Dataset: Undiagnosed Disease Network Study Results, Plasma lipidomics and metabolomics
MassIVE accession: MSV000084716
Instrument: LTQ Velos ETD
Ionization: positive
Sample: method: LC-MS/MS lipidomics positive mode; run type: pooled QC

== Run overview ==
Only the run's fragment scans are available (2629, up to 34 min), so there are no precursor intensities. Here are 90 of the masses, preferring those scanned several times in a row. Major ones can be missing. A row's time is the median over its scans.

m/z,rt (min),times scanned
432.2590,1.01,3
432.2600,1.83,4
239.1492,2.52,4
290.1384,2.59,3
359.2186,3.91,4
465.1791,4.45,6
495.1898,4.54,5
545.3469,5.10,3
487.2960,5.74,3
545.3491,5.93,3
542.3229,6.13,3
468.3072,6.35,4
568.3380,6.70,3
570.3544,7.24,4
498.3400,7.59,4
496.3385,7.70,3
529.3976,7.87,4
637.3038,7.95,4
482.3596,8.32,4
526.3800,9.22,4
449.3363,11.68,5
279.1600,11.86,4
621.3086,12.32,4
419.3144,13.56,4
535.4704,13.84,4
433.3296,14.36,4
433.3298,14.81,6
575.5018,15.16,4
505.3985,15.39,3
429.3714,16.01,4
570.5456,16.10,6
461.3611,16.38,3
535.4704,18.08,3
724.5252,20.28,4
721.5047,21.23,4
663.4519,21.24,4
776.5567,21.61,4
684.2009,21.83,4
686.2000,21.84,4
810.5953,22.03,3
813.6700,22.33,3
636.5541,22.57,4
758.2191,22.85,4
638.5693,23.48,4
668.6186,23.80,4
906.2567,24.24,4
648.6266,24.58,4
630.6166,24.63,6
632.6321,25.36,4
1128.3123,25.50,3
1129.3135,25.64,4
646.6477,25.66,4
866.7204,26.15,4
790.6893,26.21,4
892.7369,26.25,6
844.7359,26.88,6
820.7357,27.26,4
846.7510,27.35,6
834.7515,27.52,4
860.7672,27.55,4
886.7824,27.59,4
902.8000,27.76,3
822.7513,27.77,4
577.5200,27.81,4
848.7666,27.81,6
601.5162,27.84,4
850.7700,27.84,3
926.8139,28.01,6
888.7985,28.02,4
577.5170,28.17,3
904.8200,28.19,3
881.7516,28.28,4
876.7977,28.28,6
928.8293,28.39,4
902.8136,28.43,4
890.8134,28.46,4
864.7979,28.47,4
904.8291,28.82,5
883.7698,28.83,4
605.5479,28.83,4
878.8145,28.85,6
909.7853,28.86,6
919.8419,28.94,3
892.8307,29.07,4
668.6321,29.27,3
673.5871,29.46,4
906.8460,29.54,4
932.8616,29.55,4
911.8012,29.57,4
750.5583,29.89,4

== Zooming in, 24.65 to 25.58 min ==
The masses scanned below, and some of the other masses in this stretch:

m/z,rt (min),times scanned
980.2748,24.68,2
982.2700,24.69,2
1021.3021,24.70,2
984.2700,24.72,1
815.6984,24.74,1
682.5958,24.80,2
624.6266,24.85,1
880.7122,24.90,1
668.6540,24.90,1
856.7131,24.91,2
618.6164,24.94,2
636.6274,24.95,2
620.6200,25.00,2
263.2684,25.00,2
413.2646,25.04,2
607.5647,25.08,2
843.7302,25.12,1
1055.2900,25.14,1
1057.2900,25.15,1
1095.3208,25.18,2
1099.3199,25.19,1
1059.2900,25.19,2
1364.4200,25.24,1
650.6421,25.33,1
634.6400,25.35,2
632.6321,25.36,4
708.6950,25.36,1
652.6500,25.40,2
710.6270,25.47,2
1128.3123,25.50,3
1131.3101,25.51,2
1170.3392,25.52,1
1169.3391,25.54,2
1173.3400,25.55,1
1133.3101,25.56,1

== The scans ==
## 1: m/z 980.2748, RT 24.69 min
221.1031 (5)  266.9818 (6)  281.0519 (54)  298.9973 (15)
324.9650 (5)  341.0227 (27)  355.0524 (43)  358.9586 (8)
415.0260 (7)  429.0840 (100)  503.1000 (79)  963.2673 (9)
C45H51NNaO22+; most likely C45H51NO22 as [M+Na]+. No structure assigned. This scan alone may not settle the call.
Peak assignments:
281.0519 C12H11NO7+•
415.0260 C17H12NaO11+
429.0840 C12H22NaO15+

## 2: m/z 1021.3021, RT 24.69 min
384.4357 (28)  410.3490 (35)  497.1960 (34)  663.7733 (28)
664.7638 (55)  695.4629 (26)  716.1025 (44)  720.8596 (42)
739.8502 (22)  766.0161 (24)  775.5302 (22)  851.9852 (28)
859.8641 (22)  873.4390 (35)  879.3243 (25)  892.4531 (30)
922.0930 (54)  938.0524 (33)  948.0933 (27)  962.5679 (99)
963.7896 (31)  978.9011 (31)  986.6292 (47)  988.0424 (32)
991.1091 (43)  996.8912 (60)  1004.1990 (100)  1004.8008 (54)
Best ion formula, uncertain: C47H54N2NaO22+. Another ion of the same compound would help confirm this. Much of the strong signal is not assigned to this ion.

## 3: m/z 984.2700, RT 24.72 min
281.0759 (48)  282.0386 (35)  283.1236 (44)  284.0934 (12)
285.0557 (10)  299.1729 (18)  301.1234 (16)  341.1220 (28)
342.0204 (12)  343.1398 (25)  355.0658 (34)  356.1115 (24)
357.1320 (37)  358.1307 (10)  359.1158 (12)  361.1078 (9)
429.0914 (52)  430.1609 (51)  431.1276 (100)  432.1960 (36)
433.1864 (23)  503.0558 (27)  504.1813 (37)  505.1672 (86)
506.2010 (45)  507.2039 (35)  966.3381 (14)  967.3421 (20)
Reads as siloxane background ion. This scan alone may not settle the call.

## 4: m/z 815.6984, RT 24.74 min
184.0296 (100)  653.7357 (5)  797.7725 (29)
Best ion formula, uncertain: C47H96N2O6P+. This scan alone may not settle the call.

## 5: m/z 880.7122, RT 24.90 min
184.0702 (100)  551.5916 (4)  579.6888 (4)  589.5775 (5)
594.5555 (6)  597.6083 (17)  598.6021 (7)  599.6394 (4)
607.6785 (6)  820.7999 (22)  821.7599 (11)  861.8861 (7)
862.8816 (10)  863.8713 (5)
Best ion formula, uncertain: C52H99NO7P+.

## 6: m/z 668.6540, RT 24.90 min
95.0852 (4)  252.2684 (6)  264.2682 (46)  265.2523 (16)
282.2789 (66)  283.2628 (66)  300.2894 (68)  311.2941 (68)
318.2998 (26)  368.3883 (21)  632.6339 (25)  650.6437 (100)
Likely the lipid Cer 42:0;O3 (C42H85NO4, [M+H]+).
Peak assignments:
95.0852 C7H11+
252.2684 C17H34N+
264.2682 C18H34N+
265.2523 C18H33O+
282.2789 C18H36NO+
283.2628 C18H35O2+
300.2894 C18H38NO2+
311.2941 C20H39O2+
318.2998 C18H40NO3+
368.3883 C24H50NO+
632.6339 C42H82NO2+ (2 H2O lost)
650.6437 C42H84NO3+ (H2O lost)

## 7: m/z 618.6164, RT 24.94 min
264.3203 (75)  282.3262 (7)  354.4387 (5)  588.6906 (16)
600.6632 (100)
Reads as inorganic or metal-containing ion.

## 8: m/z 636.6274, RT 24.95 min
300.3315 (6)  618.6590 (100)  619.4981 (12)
The ion is C41H82NO3+. This scan alone may not settle the call. Much of the strong signal is not assigned to this ion.

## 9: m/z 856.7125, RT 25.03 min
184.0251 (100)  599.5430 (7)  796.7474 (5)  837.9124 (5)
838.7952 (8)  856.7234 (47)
Best ion formula, uncertain: C50H99NO7P+. This scan alone may not settle the call.

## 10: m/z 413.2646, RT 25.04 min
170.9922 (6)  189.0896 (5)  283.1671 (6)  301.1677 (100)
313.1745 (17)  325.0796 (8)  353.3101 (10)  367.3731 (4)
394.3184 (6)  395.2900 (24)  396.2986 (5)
Best ion formula, uncertain: C24H38NaO4+. This scan alone may not settle the call.

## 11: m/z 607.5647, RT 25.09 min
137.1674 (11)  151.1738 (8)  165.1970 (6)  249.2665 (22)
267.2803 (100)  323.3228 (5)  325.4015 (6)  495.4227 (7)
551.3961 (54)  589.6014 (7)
Best ion formula, uncertain: C39H75O4+. This scan alone may not settle the call.

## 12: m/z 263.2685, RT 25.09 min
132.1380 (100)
Best ion formula, uncertain: C14H35N2O2+.
Peak assignments:
132.1380 C7H18NO+

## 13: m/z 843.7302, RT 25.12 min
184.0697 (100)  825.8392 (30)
Best ion formula, uncertain: C49H100N2O6P+.

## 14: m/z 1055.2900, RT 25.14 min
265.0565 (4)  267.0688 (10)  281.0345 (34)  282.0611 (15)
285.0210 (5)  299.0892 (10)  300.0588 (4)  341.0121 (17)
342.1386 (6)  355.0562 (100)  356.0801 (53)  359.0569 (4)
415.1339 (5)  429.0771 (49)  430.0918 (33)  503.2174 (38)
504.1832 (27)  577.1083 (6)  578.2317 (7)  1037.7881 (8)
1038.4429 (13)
Reads as siloxane background ion. This scan alone may not settle the call.

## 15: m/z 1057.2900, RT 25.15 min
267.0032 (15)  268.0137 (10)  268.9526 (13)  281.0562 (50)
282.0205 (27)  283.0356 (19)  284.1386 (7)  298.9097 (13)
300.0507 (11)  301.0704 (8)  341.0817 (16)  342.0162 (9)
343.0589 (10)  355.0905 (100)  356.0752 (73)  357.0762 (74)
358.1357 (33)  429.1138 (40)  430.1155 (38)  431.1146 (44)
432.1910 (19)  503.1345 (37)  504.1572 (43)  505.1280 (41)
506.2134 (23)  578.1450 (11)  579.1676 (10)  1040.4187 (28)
Reads as siloxane background ion. This scan alone may not settle the call.

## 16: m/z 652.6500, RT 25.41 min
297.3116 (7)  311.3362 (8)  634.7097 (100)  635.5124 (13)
Best ion formula, uncertain: C42H84NO3+. What was isolated is the M+2 isotope of that ion.

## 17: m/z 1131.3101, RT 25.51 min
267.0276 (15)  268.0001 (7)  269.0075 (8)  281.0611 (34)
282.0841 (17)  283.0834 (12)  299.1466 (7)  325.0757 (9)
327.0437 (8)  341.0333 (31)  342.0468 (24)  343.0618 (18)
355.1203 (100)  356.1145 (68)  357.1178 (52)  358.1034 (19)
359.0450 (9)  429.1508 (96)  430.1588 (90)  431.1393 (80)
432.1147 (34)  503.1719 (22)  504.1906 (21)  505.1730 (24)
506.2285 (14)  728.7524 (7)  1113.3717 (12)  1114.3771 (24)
Reads as siloxane background ion. This scan alone may not settle the call.

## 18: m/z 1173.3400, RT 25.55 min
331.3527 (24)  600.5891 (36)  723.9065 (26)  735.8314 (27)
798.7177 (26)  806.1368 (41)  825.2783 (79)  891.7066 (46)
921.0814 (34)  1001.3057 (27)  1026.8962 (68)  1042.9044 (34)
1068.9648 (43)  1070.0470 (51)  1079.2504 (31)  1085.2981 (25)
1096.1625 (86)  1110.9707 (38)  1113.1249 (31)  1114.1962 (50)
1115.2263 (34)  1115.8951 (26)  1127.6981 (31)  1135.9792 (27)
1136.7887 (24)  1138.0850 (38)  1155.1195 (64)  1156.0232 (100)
Best ion formula, uncertain: C58H61O26+.

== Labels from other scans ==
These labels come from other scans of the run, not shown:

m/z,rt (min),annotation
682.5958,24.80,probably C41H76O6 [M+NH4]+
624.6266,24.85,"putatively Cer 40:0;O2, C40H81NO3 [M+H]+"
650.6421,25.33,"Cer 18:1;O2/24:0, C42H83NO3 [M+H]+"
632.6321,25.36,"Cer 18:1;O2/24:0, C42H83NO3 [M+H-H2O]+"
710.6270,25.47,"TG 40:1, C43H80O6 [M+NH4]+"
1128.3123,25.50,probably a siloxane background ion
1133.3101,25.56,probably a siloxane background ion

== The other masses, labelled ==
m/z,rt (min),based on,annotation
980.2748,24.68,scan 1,probably C45H51NO22 [M+Na]+
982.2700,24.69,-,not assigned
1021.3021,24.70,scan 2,tentatively C47H54N2NaO22+ (the spectrum may be mixed)
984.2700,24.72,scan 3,probably a siloxane background ion
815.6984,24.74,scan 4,tentatively C47H96N2O6P+
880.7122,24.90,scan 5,tentatively C52H99NO7P+
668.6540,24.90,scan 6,"likely Cer 42:0;O3, C42H85NO4 [M+H]+"
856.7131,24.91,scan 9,tentatively C50H99NO7P+
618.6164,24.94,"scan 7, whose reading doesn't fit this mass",not assigned
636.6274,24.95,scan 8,probably C41H82NO3+ (the spectrum may be mixed)
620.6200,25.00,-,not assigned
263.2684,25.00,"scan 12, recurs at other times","tentatively C14H35N2O2+ (perhaps background, or a peak's tail)"
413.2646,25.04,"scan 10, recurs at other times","tentatively C24H38NaO4+ (perhaps background, or a peak's tail)"
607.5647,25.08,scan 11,tentatively C39H75O4+
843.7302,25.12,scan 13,tentatively C49H100N2O6P+
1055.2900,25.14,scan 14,probably a siloxane background ion
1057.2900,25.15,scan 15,probably a siloxane background ion
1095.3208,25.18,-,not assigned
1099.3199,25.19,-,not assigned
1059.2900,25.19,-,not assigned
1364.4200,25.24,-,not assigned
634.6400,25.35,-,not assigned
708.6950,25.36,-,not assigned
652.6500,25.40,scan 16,perhaps an isotope peak of C42H84NO3+
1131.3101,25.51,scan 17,probably a siloxane background ion
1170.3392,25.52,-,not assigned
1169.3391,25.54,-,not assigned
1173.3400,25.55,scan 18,tentatively C58H61O26+